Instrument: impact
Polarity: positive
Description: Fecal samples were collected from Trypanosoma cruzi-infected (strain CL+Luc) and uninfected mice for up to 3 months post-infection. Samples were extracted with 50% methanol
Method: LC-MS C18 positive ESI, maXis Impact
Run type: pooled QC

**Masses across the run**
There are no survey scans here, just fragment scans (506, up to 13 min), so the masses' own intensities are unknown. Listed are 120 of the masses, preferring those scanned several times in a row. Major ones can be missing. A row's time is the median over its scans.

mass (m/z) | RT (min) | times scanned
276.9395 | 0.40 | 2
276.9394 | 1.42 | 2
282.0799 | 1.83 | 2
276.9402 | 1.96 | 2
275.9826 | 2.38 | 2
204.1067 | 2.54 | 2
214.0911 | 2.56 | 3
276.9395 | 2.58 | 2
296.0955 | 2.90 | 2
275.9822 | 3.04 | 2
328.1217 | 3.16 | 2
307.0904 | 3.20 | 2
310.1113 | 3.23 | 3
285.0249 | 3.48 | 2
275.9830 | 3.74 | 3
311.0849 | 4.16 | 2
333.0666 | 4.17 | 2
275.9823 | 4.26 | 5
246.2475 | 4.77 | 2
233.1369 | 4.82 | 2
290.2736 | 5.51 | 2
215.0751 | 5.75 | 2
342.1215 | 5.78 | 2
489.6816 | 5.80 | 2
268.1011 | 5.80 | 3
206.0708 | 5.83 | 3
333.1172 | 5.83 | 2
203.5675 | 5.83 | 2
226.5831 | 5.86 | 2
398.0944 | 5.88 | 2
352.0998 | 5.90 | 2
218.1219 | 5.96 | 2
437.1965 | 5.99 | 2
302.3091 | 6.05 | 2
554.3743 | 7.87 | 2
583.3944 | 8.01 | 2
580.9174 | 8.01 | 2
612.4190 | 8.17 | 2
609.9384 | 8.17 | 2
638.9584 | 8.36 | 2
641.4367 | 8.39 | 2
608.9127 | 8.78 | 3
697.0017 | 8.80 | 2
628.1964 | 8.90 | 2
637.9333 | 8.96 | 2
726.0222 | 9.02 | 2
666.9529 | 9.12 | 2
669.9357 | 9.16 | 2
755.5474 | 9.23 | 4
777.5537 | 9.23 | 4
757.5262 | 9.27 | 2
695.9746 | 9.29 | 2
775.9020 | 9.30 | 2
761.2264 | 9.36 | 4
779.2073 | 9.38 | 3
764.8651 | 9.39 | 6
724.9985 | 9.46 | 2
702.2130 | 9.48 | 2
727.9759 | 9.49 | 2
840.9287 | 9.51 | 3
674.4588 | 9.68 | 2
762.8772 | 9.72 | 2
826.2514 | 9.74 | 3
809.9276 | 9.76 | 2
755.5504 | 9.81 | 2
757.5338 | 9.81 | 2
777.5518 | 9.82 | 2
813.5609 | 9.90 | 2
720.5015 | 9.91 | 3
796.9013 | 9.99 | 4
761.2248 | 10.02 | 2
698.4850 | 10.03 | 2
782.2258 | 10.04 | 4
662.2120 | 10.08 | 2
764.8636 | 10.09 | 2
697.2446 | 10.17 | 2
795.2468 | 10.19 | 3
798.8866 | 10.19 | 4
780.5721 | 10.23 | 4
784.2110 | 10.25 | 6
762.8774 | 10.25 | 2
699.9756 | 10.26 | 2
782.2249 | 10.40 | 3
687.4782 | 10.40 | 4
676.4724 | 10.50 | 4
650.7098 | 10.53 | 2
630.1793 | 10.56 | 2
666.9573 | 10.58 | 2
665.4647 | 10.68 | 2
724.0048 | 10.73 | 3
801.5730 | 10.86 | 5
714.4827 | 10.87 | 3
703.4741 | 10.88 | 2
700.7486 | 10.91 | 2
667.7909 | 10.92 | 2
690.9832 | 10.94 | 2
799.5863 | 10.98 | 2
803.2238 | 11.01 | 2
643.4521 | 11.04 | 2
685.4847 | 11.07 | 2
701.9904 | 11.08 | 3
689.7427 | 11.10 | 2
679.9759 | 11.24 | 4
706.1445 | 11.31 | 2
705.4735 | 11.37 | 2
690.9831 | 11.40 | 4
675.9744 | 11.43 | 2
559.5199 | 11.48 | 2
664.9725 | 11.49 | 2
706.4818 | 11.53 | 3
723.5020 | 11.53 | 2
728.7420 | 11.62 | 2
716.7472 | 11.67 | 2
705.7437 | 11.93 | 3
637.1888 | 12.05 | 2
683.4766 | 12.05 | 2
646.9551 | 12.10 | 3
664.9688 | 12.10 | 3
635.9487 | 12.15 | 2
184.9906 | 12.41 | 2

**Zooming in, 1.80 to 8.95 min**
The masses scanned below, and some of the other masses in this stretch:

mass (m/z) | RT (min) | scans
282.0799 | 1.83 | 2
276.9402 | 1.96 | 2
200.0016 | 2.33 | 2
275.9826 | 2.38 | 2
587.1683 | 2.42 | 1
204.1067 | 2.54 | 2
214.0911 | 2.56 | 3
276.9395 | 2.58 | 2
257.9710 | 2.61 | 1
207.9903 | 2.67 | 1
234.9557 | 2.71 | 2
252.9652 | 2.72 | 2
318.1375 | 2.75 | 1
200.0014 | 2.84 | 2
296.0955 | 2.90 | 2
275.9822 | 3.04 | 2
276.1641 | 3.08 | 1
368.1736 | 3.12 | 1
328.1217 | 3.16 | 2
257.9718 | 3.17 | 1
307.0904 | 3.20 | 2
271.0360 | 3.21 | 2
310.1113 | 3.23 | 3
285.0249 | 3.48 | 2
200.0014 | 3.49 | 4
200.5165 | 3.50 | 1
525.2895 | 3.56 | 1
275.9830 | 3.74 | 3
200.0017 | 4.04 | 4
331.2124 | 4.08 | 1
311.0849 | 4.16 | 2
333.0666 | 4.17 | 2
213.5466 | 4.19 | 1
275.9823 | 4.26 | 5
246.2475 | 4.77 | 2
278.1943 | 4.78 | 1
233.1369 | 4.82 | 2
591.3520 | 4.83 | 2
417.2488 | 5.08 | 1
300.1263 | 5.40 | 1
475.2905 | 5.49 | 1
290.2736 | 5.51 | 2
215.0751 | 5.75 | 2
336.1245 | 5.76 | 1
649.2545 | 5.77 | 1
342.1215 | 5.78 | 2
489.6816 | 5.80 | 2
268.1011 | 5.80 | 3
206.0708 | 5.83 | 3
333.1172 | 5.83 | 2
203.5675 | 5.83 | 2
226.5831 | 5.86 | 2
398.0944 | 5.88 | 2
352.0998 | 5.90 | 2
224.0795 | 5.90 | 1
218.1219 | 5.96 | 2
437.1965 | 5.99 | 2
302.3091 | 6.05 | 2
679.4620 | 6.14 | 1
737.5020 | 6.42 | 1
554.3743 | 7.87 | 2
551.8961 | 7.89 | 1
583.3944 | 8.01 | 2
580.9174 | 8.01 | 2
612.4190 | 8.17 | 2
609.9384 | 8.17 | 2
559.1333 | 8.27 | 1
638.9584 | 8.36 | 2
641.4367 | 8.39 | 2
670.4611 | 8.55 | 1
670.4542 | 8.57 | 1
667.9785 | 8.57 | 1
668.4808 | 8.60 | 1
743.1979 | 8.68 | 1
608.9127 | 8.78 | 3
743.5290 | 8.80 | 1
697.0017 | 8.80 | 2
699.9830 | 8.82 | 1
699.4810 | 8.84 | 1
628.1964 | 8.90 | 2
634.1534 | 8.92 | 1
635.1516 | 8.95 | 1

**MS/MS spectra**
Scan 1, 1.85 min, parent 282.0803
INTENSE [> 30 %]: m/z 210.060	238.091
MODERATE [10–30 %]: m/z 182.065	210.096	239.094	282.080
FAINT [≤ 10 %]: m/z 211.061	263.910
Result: Losses from the precursor: CO2 to 238.091. Ranked ion formulas (unconfirmed): C13H16NO4S+, score 0.85. The first would be C13H15NO4S as [M+H]+. If C13H16NO4S+: fragments: 238.091 C12H16NO2S+, 210.096 C11H16NOS+, 210.060 C10H12NO2S+, 182.065 C9H12NOS+. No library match.

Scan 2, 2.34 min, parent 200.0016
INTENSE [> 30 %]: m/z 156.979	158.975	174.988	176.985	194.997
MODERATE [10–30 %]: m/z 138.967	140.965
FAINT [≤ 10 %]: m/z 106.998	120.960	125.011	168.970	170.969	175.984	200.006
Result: Likely inorganic or metal-containing ion.

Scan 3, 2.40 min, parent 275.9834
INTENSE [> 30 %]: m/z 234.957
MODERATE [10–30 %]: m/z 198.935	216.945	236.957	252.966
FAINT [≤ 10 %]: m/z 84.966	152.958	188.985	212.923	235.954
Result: Likely inorganic or metal-containing ion.

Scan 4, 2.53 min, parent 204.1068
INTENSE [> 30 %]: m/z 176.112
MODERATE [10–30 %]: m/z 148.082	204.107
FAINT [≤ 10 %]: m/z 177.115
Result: Losses from the precursor: CO to 176.112. Ranked ion formulas (unconfirmed): C9H18NO2S+, score 0.50. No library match.

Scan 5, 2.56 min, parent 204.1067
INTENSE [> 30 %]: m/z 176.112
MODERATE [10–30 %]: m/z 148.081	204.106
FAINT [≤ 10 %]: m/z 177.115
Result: Losses from the precursor: CO to 176.112. Ranked ion formulas (unconfirmed): C9H18NO2S+, score 0.89. The first would be C9H17NO2S as [M+H]+. If C9H18NO2S+: fragments: 176.112 C8H18NOS+, 148.081 C6H14NOS+. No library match.

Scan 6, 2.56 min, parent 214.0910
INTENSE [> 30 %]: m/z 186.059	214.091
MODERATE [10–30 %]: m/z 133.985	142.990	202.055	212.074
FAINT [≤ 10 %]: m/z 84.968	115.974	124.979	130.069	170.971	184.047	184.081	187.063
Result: Losses from the precursor: C2H4 to 186.059. Ranked ion formulas (unconfirmed): C10H16NO2S+, score 0.20. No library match.

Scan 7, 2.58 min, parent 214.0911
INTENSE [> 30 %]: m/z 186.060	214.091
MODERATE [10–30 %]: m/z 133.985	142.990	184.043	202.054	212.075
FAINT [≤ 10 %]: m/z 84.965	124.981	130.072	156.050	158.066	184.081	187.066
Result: Losses from the precursor: C2H4 to 186.060. Ranked ion formulas (unconfirmed): C10H16NO2S+, score 0.32. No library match.

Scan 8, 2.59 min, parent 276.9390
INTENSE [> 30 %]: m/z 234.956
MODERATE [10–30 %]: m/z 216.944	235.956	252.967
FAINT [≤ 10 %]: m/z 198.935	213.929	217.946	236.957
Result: Likely inorganic or metal-containing ion.

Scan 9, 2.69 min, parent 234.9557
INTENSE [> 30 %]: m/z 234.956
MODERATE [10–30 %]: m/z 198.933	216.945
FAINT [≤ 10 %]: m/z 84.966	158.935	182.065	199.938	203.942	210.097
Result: Likely inorganic or metal-containing ion. A better scan would help confirm this.

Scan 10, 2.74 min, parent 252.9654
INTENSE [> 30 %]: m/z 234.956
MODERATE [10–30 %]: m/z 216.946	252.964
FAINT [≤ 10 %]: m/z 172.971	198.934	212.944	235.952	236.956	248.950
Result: Likely inorganic or metal-containing ion.

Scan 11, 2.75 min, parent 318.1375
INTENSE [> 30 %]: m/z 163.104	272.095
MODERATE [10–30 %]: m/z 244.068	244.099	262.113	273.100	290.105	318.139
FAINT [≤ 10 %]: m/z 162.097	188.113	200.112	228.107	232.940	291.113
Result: Losses from the precursor: C2H4 to 290.105, C2H6O to 272.095. Ranked ion formulas (unconfirmed): C14H24NO5S+, score 0.13. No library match.

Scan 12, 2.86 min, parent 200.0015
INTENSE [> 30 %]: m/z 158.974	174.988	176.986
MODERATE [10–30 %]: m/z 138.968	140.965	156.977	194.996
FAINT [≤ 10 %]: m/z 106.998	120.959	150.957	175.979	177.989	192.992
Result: Likely inorganic or metal-containing ion.

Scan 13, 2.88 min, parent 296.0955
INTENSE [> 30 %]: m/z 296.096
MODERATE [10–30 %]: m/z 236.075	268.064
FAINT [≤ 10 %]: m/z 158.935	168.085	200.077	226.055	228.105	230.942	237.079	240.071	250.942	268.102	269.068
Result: Losses from the precursor: CO to 268.102, C2H4 to 268.064, C2H4O2 to 236.075. No formula scored well. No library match.

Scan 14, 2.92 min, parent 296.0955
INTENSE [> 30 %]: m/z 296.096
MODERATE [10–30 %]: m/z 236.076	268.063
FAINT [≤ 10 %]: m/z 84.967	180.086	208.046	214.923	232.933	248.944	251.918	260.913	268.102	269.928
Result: Losses from the precursor: CO to 268.102, C2H4 to 268.063, C2H4O2 to 236.076. Ranked ion formulas (unconfirmed): C14H18NO4S+, score 0.41. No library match.

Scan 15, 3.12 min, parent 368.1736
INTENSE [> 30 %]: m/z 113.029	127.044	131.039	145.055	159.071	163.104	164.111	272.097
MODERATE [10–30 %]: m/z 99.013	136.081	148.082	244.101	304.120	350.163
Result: Losses from the precursor: H2O to 350.163. No formula scored well. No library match.

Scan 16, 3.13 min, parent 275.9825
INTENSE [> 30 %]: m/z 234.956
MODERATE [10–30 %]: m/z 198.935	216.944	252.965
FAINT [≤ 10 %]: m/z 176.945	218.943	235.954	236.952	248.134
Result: Likely inorganic or metal-containing ion.

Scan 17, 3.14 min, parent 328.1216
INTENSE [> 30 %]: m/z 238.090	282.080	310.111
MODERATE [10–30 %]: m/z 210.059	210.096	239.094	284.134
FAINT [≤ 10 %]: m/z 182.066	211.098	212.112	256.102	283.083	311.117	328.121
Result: Losses from the precursor: H2O to 310.111, CO2 to 284.134, C2H6O to 282.080. Ranked ion formulas (unconfirmed): C15H22NO5S+, score 0.40. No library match.

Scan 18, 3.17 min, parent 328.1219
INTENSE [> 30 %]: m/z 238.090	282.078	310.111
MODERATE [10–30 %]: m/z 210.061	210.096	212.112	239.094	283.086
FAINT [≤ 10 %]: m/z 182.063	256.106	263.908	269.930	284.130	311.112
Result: Losses from the precursor: H2O to 310.111, C2H6O to 282.078. Ranked ion formulas (unconfirmed): C13H23NNaO5S+, score 0.15. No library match.

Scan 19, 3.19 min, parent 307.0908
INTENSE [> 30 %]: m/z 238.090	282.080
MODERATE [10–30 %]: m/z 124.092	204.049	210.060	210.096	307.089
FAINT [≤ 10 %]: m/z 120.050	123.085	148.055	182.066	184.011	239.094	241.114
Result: Likely metal adduct ion.

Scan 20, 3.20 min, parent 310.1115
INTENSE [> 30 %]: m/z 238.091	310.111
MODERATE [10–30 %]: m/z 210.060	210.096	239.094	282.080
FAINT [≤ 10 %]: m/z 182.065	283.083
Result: Losses from the precursor: C2H4 to 282.080. Ranked ion formulas (unconfirmed): C15H20NO4S+, score 0.63. The first would be C15H19NO4S as [M+H]+. If C15H20NO4S+: assigned product ions: 282.080 C13H16NO4S+, 238.091 C12H16NO2S+, 210.096 C11H16NOS+, 210.060 C10H12NO2S+, 182.065 C9H12NOS+. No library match.

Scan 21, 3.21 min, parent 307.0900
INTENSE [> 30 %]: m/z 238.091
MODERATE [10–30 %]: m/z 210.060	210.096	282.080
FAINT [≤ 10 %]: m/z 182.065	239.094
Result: Likely metal adduct ion.

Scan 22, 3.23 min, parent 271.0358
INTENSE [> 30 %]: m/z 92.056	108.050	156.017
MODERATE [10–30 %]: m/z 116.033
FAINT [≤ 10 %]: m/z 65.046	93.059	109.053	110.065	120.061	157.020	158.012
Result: Best ion formula, uncertain: C9H11N4O2S2+. A better scan would help confirm this. Some main peaks are unassigned, so the spectrum may be mixed.

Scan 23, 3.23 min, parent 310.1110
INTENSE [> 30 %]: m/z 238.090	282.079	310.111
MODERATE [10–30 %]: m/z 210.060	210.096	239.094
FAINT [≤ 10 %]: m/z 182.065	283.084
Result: Losses from the precursor: C2H4 to 282.079. Ranked ion formulas (unconfirmed): C15H20NO4S+, score 0.34. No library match.

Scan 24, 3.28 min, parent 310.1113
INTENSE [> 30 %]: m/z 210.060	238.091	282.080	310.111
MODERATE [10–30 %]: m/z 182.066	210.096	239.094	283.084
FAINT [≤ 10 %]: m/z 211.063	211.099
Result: Best ion formula, uncertain: C15H20NO4S+.
Peak formulas, by exact mass: m/z 182.066 C9H12NOS+ | m/z 210.060 C10H12NO2S+ | m/z 210.096 C11H16NOS+ | m/z 238.091 C12H16NO2S+ (loss of C3H4O2) | m/z 282.080 C13H16NO4S+ (loss of C2H4) | m/z 310.111 C15H20NO4S+ (precursor)

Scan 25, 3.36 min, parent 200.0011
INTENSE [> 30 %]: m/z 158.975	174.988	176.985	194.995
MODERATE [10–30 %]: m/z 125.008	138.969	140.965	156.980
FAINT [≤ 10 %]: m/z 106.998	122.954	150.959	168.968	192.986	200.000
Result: Likely inorganic or metal-containing ion.

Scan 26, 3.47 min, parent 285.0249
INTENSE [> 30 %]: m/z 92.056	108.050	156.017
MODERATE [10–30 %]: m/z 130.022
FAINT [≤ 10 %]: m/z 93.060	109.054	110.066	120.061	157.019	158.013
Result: Best ion formula, uncertain: C10H10ClN4O2S+. A better scan would help confirm this. Some main peaks are unassigned, so the spectrum may be mixed.

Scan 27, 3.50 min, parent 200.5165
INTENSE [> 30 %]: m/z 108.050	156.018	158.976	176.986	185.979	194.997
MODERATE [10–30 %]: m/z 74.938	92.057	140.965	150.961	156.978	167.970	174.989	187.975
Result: Likely inorganic or metal-containing ion.

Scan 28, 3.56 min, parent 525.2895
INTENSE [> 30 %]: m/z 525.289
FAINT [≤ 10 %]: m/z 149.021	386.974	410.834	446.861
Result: Best ion formula, uncertain: C22H46NaO12+. Another ion of the same compound would help confirm this.

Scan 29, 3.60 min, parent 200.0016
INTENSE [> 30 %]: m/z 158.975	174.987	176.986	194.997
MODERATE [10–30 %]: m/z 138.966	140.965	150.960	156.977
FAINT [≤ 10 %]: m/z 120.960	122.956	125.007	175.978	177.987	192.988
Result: Likely inorganic or metal-containing ion.

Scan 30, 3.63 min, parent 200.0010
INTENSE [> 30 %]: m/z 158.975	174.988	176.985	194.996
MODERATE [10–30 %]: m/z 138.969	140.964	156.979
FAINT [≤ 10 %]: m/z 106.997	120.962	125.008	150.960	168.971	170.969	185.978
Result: Likely inorganic or metal-containing ion.

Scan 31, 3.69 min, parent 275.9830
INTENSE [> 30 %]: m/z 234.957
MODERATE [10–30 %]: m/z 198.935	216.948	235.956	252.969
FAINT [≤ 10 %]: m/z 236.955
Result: Likely inorganic or metal-containing ion.

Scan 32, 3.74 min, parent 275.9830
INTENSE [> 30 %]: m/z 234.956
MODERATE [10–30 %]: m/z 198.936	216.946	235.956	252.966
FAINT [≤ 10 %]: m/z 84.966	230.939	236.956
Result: Likely inorganic or metal-containing ion.

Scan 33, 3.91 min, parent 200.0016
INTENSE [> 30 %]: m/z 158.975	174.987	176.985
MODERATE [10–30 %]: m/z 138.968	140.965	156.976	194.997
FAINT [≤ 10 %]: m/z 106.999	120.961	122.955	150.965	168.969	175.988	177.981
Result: Likely inorganic or metal-containing ion.

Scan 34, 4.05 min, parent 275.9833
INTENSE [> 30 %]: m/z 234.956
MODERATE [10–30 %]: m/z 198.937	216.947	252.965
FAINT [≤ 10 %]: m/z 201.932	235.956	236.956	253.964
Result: Likely inorganic or metal-containing ion.

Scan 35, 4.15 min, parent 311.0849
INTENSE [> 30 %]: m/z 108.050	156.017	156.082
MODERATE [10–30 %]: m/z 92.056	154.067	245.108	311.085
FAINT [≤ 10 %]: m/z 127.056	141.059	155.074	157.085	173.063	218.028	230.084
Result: [M+H]+ of C12H14N4O4S; probably Sulfadimethoxine, COc1cc(NS(=O)(=O)c2ccc(N)cc2)nc(OC)n1 or a near isomer.
Candidates for C12H14N4O4S [M+H]+, with the chance of each: Sulfadimethoxine, COc1cc(NS(=O)(=O)c2ccc(N)cc2)nc(OC)n1, p=0.36 | Sulfadoxine, COc1ncnc(NS(=O)(=O)c2ccc(N)cc2)c1OC, p=0.11 | sulphamoprine, COc1cc(OC)nc(NS(=O)(=O)c2ccc(N)cc2)n1, p=0.04 | other, p=0.49
Peak formulas, by exact mass: m/z 156.082 C11H10N+ | m/z 173.063 C8H13O2S+ | m/z 218.028 C11H8NO2S+ (loss of CH7N3O2) | m/z 311.085 C12H15N4O4S+ (precursor)

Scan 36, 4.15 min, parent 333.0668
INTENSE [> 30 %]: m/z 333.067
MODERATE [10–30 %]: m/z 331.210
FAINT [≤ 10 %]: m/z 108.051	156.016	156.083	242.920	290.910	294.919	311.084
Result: Appears at about the same time as scan 35, and the two masses fit one molecule, C12H14N4O4S, as [M+H]+ there and [M+Na]+ here. So this ion is probably C12H14N4NaO4S+.

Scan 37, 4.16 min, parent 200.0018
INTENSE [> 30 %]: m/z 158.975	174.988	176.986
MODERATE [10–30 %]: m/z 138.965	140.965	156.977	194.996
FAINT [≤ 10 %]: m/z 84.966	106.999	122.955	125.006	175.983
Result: Likely inorganic or metal-containing ion.

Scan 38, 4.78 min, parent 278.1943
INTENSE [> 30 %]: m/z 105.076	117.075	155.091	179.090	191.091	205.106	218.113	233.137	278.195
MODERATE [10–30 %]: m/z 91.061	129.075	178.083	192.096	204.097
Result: Best ion formula, uncertain: C20H24N+. A better scan would help confirm this. Some main peaks are unassigned, so the spectrum may be mixed.

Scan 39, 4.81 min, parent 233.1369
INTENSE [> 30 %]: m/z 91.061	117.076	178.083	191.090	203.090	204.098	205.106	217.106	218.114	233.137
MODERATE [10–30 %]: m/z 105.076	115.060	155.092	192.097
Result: Losses from the precursor: C2H4 to 205.106, C3H6 to 191.090. Ranked ion formulas (unconfirmed): C15H21S+, score 0.77. If C15H21S+: fragment formulas: 217.106 C14H17S+, 205.106 C13H17S+, 203.090 C13H15S+, 191.090 C12H15S+. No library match.

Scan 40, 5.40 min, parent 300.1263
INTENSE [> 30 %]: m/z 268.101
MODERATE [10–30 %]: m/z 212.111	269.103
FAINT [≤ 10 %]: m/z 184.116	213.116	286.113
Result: Losses from the precursor: CH4O to 268.101. Ranked ion formulas (unconfirmed): C14H22NO4S+, score 0.27. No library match.

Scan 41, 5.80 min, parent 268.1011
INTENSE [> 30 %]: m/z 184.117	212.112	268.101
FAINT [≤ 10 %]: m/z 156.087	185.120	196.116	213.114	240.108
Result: Ranked ion formulas (unconfirmed): C13H18NO3S+, score 0.80. The first would be C13H17NO3S as [M+H]+. If C13H18NO3S+: assigned ions: 212.112 C11H18NOS+, 196.116 C11H18NS+, 184.117 C10H18NS+. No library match.

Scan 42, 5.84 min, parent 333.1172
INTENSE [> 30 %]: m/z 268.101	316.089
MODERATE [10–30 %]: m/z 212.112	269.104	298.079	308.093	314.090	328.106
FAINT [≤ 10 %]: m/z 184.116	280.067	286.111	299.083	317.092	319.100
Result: Likely metal adduct ion.

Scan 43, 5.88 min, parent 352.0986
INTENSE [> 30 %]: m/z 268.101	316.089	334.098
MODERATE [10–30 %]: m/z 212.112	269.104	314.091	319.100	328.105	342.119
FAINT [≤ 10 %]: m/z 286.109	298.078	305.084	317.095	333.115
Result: [M+K]+ of C18H19NO4, probably Coumarin 314, CCOC(=O)c1cc2cc3c4c(c2oc1=O)CCCN4CCC3.

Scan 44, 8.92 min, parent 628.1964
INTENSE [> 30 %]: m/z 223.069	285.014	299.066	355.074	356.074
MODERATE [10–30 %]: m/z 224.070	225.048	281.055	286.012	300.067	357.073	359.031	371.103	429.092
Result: Likely siloxane background ion.

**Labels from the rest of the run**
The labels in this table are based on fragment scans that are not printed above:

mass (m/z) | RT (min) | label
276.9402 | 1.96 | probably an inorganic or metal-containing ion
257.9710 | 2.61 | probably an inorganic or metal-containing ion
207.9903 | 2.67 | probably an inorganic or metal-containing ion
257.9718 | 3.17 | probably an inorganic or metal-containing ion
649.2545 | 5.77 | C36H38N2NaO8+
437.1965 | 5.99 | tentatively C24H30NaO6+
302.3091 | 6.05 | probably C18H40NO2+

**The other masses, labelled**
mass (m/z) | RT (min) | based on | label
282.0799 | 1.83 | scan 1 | unknown
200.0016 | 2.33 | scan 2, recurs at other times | probably an inorganic or metal-containing ion (perhaps background, or a peak's tail)
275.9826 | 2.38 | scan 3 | probably an inorganic or metal-containing ion
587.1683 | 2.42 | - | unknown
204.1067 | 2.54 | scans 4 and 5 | unknown
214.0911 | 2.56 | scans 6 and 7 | unknown
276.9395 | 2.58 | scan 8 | probably an inorganic or metal-containing ion
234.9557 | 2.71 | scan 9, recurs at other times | probably an inorganic or metal-containing ion (perhaps background, or a peak's tail)
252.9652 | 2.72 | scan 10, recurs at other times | probably an inorganic or metal-containing ion (perhaps background, or a peak's tail)
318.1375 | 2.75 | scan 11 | unknown
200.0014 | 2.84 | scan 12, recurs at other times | probably an inorganic or metal-containing ion (perhaps background, or a peak's tail)
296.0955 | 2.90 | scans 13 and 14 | unknown
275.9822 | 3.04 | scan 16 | probably an inorganic or metal-containing ion
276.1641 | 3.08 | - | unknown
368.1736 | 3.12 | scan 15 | unknown
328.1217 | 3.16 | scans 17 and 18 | unknown
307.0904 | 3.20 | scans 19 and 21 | probably a metal adduct ion
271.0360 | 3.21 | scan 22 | tentatively C9H11N4O2S2+ (the spectrum may be mixed)
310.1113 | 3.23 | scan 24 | tentatively C15H20NO4S+
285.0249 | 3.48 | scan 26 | tentatively C10H10ClN4O2S+ (the spectrum may be mixed)
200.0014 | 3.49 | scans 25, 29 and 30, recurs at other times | probably an inorganic or metal-containing ion (perhaps background, or a peak's tail)
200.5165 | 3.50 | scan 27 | probably an inorganic or metal-containing ion
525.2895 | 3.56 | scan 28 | tentatively C22H46NaO12+
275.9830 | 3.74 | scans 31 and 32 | probably an inorganic or metal-containing ion
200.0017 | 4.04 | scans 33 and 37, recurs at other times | probably an inorganic or metal-containing ion (perhaps background, or a peak's tail)
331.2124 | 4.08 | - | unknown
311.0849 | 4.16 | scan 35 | likely Sulfadimethoxine or an isomer, C12H14N4O4S [M+H]+, often an added standard
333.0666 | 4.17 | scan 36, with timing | probably [M+Na]+ of the molecule that gives 311.0849 (likely Sulfadimethoxine or an isomer), often an added standard
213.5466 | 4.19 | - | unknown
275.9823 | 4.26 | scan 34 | probably an inorganic or metal-containing ion
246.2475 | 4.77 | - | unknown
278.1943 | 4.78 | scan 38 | tentatively C20H24N+ (the spectrum may be mixed)
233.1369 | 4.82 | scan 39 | unknown
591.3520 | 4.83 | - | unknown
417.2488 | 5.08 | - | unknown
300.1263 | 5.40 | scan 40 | unknown
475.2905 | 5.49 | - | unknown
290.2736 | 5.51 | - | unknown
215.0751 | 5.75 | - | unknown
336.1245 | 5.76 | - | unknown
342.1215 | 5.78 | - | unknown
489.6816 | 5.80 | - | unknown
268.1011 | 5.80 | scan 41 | unknown
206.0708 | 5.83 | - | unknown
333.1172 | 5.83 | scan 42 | probably a metal adduct ion
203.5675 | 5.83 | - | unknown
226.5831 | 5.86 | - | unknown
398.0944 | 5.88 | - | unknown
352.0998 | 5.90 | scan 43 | likely Coumarin 314, C18H19NO4 [M+K]+, usually a lab contaminant
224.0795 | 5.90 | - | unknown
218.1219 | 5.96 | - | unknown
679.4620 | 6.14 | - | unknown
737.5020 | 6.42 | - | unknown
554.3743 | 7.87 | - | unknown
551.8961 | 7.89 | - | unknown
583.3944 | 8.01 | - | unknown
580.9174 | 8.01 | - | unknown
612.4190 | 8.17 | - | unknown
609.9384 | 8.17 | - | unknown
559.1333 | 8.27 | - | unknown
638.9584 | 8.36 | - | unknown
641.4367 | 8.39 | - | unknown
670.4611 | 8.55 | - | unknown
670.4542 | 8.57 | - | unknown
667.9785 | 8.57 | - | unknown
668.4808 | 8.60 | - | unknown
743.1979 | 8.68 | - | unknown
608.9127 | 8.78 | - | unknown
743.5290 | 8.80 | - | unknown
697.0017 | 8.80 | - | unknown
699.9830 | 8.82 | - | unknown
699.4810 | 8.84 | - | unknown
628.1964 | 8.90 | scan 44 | probably a siloxane background ion
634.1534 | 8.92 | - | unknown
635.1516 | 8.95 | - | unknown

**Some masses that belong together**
- At 4.16 min, 2 masses probably come from one molecule, likely Sulfadimethoxine or an isomer (C12H14N4O4S), often an added standard: 311.0849 [M+H]+ and 333.0666 [M+Na]+.